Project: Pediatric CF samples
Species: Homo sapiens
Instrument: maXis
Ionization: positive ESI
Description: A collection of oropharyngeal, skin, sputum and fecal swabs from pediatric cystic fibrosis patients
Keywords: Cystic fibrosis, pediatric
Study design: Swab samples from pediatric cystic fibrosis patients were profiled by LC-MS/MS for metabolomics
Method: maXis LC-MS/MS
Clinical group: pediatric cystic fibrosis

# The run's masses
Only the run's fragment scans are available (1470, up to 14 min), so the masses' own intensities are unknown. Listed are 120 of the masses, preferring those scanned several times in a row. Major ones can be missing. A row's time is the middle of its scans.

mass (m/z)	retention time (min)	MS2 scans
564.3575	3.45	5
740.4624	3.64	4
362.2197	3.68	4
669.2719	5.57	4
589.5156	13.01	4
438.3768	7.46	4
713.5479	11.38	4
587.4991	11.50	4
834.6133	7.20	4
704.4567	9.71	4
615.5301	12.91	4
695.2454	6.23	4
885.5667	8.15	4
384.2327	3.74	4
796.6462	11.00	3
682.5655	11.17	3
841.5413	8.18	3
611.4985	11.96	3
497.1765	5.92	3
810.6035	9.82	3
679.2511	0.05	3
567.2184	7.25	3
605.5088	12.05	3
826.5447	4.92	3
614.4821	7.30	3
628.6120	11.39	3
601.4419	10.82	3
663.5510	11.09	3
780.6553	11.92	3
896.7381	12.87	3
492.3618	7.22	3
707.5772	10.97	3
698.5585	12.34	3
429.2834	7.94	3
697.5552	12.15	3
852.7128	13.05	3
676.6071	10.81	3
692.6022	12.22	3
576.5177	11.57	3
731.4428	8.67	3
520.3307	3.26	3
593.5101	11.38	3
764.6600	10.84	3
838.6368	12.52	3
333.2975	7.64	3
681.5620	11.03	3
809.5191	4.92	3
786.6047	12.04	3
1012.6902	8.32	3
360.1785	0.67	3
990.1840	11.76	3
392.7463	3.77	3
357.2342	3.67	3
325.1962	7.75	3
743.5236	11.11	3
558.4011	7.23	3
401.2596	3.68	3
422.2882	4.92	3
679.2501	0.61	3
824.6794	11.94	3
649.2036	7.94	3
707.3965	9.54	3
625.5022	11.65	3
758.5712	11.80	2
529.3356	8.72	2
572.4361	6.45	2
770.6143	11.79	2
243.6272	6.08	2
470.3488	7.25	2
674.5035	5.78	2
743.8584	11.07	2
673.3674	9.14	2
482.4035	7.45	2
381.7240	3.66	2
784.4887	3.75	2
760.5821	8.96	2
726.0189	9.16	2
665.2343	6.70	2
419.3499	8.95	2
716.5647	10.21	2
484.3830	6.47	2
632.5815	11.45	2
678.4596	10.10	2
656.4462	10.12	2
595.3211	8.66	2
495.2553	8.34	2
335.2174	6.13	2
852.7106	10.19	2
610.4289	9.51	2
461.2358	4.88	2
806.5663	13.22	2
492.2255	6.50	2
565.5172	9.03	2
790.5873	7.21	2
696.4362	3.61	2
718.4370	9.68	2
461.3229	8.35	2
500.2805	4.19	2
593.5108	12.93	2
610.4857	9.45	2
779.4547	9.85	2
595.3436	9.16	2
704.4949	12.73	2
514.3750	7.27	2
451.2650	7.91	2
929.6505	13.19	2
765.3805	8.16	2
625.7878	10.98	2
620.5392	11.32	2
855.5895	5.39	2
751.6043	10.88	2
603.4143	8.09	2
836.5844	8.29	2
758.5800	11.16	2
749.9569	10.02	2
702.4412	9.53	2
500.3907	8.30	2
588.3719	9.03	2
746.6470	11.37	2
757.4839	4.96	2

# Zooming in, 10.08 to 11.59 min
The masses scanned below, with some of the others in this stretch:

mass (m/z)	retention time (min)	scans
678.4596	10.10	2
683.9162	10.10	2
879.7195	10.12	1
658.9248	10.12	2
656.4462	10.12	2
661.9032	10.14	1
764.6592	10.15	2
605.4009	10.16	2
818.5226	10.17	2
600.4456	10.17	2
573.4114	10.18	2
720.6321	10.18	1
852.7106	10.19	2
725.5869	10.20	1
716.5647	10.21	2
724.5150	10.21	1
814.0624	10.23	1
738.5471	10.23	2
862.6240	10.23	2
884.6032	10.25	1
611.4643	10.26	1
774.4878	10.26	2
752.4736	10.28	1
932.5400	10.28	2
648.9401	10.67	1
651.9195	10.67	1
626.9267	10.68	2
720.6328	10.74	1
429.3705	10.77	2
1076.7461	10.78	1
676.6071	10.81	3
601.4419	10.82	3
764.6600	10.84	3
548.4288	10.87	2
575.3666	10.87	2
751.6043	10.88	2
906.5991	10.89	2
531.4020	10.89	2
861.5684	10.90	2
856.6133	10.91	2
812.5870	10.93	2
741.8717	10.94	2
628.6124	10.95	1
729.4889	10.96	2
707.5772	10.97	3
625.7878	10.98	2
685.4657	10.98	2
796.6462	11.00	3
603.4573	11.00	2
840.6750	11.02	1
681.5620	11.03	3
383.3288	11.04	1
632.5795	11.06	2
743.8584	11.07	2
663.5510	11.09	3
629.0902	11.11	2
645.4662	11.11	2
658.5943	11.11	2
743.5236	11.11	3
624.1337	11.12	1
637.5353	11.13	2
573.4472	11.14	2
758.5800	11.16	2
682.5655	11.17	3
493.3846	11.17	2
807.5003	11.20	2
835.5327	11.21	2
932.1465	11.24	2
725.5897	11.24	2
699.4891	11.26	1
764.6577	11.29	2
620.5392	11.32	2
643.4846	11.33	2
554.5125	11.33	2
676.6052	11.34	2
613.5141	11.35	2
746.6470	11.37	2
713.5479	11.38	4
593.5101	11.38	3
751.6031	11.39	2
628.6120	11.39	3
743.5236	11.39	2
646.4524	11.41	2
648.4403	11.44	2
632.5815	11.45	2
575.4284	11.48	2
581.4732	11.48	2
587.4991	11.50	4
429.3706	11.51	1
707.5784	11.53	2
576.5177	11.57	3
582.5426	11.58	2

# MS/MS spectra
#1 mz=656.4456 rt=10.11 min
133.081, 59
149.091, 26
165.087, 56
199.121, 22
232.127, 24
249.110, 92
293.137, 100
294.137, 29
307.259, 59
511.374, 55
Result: Low-mass fragments fit 149.091 C5H13N2O3+.

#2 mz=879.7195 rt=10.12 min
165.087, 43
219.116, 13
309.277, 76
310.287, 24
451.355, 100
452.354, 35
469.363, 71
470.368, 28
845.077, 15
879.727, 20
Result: Best ion formula, uncertain: C58H96NaO4+. A better scan would help confirm this. Confidence 0.85.
Peak assignments: 879.727: precursor; 469.363: C29H50NaO3+; 219.116: C17H15+

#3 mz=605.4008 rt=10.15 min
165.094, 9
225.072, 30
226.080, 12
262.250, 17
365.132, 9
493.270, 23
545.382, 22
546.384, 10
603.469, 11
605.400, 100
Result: Best ion formula, uncertain: C33H58NaO8+. A better scan would help confirm this.

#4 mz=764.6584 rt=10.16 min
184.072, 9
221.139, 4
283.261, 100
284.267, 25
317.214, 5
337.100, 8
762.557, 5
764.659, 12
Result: Best ion formula, uncertain: C43H90NO9+. Confidence 0.74.
Structure candidates for C43H86O9 [M+NH4]+, most likely first: CCCCCCCCCCCCCCCC(=O)OCCOCCOCCOCCOCCOCCOCCOCCCCCCCCCCCCC, p=54%; something else, p=46%
Peak assignments: 764.659: precursor; 283.261: C18H35O2+

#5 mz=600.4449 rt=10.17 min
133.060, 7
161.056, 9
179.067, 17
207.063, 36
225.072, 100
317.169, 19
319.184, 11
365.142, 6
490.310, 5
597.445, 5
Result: Best ion formula, uncertain: C33H62NO8+. A better scan would help confirm this. Some main peaks are unassigned, so the spectrum may be mixed.

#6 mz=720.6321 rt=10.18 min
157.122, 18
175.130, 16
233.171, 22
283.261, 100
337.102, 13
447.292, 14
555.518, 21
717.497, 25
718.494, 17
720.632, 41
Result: Best ion formula, uncertain: C41H86NO8+. A better scan would help confirm this. Confidence 0.82.
Peak assignments: 720.632: precursor; 283.261: C18H35O2+; 157.122: C9H17O2+

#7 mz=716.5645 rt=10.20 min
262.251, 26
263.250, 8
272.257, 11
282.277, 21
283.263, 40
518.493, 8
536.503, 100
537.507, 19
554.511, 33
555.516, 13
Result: Ion C40H78NO9+, likely [M+H]+ of C40H77NO9; structure open. Confidence 0.86. Likely class: Sphingolipids.
Peak assignments: 554.511: C34H68NO4+; 536.503: C34H66NO3+; 518.493: C34H64NO2+; 283.263: C18H35O2+; 282.277: C18H36NO+; 272.257: C16H34NO2+; 262.251: C18H32N+

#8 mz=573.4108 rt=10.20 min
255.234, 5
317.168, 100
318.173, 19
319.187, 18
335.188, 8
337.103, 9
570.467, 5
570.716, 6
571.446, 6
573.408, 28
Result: Best ion formula, uncertain: C33H58NaO6+. A better scan would help confirm this. Some main peaks are unassigned, so the spectrum may be mixed.

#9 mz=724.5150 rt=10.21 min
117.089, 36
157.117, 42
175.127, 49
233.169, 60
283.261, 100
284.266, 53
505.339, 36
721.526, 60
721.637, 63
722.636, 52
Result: Not annotated.

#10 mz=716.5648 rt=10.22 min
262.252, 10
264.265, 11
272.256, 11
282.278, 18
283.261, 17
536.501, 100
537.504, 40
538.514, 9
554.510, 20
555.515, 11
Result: Composition C40H78NO9+; not identified further. Confidence 0.99.
Peak assignments: 555.515: C38H67O2+; 554.510: C34H68NO4+; 536.501: C34H66NO3+; 283.261: C18H35O2+; 282.278: C18H36NO+; 262.252: C18H32N+

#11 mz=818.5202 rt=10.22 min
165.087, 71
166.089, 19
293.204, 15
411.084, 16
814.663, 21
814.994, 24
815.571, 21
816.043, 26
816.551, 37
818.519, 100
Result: Best ion formula, uncertain: C42H76NO14+. A better scan would help confirm this. Some main peaks are unassigned, so the spectrum may be mixed.

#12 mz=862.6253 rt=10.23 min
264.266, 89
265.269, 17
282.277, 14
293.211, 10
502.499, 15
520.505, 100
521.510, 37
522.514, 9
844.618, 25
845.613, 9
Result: Lipid Hex2Cer 18:1;O2/16:0 (C46H87NO13, [M+H]+), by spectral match.
Peak assignments: 520.505: C34H66NO2+; 502.499: C34H64NO+; 282.277: C18H36NO+

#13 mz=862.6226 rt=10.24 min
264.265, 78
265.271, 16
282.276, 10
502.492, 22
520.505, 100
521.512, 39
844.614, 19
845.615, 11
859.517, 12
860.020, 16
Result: Composition C46H88NO13+; not identified further. A better scan would help confirm this.

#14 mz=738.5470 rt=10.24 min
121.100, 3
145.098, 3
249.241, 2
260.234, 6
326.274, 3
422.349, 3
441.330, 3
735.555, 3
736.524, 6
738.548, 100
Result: Elutes with scan 7, and together they fit one molecule, C40H77NO9, as [M+H]+ there and [M+Na]+ here. So this ion is probably C40H77NNaO9+.

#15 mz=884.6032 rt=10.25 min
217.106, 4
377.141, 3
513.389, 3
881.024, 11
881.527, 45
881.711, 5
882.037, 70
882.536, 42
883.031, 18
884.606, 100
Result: Comes out with scan 12, and together they fit one molecule, C46H87NO13, as [M+H]+ there and [M+Na]+ here. So this ion is probably C46H87NNaO13+.

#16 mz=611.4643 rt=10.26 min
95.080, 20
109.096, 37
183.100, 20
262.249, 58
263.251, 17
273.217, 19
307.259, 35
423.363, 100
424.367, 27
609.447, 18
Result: Best ion formula, uncertain: C39H63O5+. A better scan would help confirm this. Some main peaks are unassigned, so the spectrum may be mixed.

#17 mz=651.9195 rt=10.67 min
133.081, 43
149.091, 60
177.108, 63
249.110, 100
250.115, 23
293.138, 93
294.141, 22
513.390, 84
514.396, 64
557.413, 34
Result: Low-mass fragments fit 149.091 C5H13N2O3+.

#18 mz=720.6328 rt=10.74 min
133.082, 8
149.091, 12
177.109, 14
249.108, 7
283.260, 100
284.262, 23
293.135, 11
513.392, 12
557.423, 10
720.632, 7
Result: Best ion formula, uncertain: C41H86NO8+. A better scan would help confirm this. Some main peaks are unassigned, so the spectrum may be mixed.

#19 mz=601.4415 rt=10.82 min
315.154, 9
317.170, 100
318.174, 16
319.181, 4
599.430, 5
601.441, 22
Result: Best ion formula, uncertain: C37H61O6+. A better scan would help confirm this. Some main peaks are unassigned, so the spectrum may be mixed.

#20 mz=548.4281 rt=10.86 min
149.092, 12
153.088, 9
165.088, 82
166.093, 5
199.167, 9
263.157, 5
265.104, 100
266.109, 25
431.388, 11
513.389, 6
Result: Best ion formula, uncertain: C33H58NO5+. This ion alone may not settle the call. Some main peaks are unassigned, so the spectrum may be mixed.

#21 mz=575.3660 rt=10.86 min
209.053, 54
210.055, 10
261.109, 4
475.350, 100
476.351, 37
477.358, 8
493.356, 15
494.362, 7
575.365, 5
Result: Candidate ion formulas, none certain: C32H51N2O7+ 0.11.

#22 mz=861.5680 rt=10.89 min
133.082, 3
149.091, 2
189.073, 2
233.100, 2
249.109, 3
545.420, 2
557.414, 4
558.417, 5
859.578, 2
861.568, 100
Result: Low-mass fragments fit 149.091 C5H13N2O3+.

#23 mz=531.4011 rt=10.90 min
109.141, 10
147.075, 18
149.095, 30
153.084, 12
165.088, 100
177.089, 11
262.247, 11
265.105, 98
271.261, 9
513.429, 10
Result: Composition C33H55O5+; not identified further.

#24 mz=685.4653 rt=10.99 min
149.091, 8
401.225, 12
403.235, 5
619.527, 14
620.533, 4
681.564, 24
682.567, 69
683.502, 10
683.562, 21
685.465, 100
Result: Low-mass fragments fit 149.091 C5H13N2O3+.

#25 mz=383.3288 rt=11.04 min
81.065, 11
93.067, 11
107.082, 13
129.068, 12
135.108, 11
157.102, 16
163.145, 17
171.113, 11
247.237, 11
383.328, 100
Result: No annotation.

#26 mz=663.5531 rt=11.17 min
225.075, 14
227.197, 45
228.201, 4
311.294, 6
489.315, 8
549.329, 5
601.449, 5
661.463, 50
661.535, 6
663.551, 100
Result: Best ion formula, uncertain: C41H75O6+. A better scan would help confirm this.

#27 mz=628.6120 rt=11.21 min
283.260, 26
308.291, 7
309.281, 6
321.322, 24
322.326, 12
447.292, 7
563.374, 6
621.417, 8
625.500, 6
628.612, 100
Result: Ion C41H78N3O+, likely [M]+ of C41H78N3O; structure open.

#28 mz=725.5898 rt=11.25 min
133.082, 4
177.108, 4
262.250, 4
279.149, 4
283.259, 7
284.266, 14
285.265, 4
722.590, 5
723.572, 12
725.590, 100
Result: Best ion formula, uncertain: C41H82NaO8+. This ion alone may not settle the call.

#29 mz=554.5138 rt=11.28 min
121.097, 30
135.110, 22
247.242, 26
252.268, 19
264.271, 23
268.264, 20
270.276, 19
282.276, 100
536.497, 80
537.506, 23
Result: Composition C34H68NO4+; not identified further. Some main peaks are unassigned, so the spectrum may be mixed.

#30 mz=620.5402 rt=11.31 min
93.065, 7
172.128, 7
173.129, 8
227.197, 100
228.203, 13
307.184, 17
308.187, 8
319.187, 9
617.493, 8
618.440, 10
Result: Best ion formula, uncertain: C35H74NO7+. A better scan would help confirm this. Some main peaks are unassigned, so the spectrum may be mixed.

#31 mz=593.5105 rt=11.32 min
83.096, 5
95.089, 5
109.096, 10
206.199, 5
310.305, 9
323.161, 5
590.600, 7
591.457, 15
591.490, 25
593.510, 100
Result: Best ion formula, uncertain: C35H70NaO5+. This ion alone may not settle the call.

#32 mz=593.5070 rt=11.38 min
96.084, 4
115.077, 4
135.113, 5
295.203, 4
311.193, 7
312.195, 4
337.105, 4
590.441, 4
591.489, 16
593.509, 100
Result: Best ion formula, uncertain: C35H70NaO5+. This ion alone may not settle the call.

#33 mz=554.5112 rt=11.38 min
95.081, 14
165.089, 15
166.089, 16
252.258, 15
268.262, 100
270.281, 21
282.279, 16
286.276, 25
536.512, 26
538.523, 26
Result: Best ion formula, uncertain: C34H68NO4+.

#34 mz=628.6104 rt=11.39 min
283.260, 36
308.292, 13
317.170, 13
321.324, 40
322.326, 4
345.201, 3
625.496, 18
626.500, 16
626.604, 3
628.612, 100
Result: Ion C41H78N3O+, likely [M]+ of C41H78N3O; structure open. Confidence 0.74.
Structure candidates for C41H78N3O [M]+, most likely first: CCCCCCCCC=CCCCCCCCC(=O)NCC[N+]1(C)CCN=C1CCCCCCCC=CCCCCCCCC, p=43%; CCCCCCCCCCCCCCCC=CC(=O)NCC[N+]1(C)CCN=C1C=CCCCCCCCCCCCCCCC, p=10%; something else, p=47%
Peak assignments: 628.612: precursor; 321.324: C21H41N2+; 308.292: C20H38NO+

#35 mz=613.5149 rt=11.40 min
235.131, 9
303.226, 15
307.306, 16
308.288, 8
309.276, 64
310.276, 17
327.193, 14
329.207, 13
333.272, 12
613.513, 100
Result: Ion C38H70NaO4+, likely [M+Na]+ of C38H70O4; structure open. Confidence 0.85.
Structure candidates for C38H70O4 [M+Na]+, most likely first: Polyoxyethylene dioleate, CCCCCCCCC=CCCCCCCCC(=O)OCCOC(=O)CCCCCCCC=CCCCCCCCC, p=46%; Coixenolide, CCCCCCC=CCCCCCCCCCC(=O)OC(C)C(C)OC(=O)CCCCCCCC=CCCCCCC, p=14%; something else, p=40%
Peak assignments: 613.513: precursor; 329.207: C19H30NaO3+; 309.276: C18H38NaO2+; 235.131: C12H20NaO3+

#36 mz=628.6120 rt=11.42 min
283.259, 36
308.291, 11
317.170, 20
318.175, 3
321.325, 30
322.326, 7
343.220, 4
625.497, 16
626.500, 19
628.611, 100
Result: Ion C41H78N3O+, likely [M]+ of C41H78N3O; structure open.

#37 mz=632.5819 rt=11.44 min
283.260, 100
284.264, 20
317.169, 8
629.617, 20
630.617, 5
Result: Composition C37H78NO6+; not identified further. A better scan would help confirm this. Some main peaks are unassigned, so the spectrum may be mixed.

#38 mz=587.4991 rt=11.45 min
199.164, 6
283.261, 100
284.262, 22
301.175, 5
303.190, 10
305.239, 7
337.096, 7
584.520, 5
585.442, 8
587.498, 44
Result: Best ion formula, uncertain: C36H68NaO4+. Confidence 0.80.
Peak assignments: 587.498: precursor; 283.261: C18H35O2+

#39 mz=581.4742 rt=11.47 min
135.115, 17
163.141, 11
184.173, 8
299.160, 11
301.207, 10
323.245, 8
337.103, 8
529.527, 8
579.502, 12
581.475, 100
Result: Best ion formula, uncertain: C33H66NaO6+. This ion alone may not settle the call.

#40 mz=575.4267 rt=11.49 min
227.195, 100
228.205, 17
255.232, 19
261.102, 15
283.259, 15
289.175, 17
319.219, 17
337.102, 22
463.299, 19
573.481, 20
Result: Best ion formula, uncertain: C35H59O6+. A better scan would help confirm this. Some main peaks are unassigned, so the spectrum may be mixed.

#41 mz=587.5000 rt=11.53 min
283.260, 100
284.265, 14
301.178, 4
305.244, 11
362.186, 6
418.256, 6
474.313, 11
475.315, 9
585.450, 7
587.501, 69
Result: Best ion formula, uncertain: C36H68NaO4+. Some main peaks are unassigned, so the spectrum may be mixed.

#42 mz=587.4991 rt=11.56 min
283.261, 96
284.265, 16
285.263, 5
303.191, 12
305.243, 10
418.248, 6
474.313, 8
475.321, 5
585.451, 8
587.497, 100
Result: Best ion formula, uncertain: C36H68NaO4+. Confidence 0.80.
Peak assignments: 587.497: precursor; 305.243: C18H34NaO2+; 303.191: C17H28NaO3+; 283.261: C18H35O2+

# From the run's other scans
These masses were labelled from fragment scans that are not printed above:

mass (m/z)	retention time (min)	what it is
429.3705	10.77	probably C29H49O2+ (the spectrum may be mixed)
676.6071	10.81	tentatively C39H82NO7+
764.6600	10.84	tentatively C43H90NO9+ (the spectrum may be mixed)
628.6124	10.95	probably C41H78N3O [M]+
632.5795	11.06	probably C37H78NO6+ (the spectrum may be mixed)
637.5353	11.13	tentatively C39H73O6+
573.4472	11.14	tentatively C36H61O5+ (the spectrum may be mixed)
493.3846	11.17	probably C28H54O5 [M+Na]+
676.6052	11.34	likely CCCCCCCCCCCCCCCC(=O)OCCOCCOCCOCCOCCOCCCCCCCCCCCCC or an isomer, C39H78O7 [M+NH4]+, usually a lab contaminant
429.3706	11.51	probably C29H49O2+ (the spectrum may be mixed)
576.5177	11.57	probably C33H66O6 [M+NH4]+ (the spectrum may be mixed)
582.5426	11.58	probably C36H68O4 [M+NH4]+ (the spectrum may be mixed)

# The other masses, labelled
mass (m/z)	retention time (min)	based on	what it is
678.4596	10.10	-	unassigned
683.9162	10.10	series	likely an ethoxylated polymer, in a series 44.026 Da apart in neutral mass
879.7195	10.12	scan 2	tentatively C58H96NaO4+
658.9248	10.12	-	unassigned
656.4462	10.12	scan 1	unassigned
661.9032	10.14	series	likely an ethoxylated polymer, in a series 44.026 Da apart in neutral mass
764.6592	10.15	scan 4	tentatively C43H90NO9+
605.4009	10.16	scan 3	tentatively C33H58NaO8+
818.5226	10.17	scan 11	tentatively C42H76NO14+ (the spectrum may be mixed)
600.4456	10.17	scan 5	tentatively C33H62NO8+ (the spectrum may be mixed)
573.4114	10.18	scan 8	tentatively C33H58NaO6+ (the spectrum may be mixed)
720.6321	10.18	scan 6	tentatively C41H86NO8+
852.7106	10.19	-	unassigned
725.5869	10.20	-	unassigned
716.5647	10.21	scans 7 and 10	probably C40H77NO9 [M+H]+
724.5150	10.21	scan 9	unassigned
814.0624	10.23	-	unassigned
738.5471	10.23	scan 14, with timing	probably [M+Na]+ of the molecule that gives 716.5647 (C40H77NO9)
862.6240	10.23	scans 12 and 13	putatively Hex2Cer 18:1;O2/16:0, C46H87NO13 [M+H]+
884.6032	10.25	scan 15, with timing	probably [M+Na]+ of the molecule that gives 862.6240 (putatively Hex2Cer 18:1;O2/16:0)
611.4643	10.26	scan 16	tentatively C39H63O5+ (the spectrum may be mixed)
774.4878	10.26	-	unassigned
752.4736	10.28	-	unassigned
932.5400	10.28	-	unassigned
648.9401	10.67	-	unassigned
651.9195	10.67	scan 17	unassigned
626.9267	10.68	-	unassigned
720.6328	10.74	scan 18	tentatively C41H86NO8+ (the spectrum may be mixed)
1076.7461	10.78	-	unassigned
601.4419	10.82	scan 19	tentatively C37H61O6+ (the spectrum may be mixed)
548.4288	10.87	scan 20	tentatively C33H58NO5+ (the spectrum may be mixed)
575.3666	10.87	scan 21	unassigned
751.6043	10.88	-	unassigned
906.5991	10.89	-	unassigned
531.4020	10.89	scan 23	probably C33H55O5+
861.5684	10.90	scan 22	unassigned
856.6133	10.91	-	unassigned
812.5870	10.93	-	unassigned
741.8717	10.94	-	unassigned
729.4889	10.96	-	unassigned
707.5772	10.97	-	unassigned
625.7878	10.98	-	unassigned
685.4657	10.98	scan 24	unassigned
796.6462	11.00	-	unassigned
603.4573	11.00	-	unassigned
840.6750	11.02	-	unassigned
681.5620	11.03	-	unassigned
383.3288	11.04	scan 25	unassigned
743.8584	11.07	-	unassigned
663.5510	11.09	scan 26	tentatively C41H75O6+
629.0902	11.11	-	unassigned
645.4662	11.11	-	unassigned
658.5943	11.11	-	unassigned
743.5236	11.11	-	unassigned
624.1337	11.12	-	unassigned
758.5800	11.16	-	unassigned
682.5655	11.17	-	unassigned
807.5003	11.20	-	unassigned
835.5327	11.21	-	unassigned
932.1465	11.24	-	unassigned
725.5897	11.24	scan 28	tentatively C41H82NaO8+
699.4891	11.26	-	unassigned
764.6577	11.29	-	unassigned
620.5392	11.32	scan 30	tentatively C35H74NO7+ (the spectrum may be mixed)
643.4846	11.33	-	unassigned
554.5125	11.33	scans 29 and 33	probably C34H68NO4+ (the spectrum may be mixed)
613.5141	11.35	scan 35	probably C38H70O4 [M+Na]+
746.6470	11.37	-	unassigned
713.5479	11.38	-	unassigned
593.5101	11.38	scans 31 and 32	tentatively C35H70NaO5+
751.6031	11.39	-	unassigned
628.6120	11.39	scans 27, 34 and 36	probably C41H78N3O [M]+
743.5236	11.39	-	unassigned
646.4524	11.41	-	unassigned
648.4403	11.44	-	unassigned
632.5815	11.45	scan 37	probably C37H78NO6+ (the spectrum may be mixed)
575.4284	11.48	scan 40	tentatively C35H59O6+ (the spectrum may be mixed)
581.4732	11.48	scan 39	tentatively C33H66NaO6+
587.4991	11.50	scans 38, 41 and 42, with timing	probably [M+Na]+ of the molecule that gives 582.5426 (C36H68O4)
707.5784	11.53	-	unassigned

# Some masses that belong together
- At 10.21 min, 2 masses probably come from one molecule, C40H77NO9: 716.5647 [M+H]+ and 738.5471 [M+Na]+.
- At 10.23 min, 2 masses probably come from one molecule, putatively Hex2Cer 18:1;O2/16:0 (C46H87NO13): 862.6240 [M+H]+ and 884.6032 [M+Na]+.
- At 11.58 min, 2 masses probably come from one molecule, C36H68O4: 582.5426 [M+NH4]+ and 587.4991 [M+Na]+.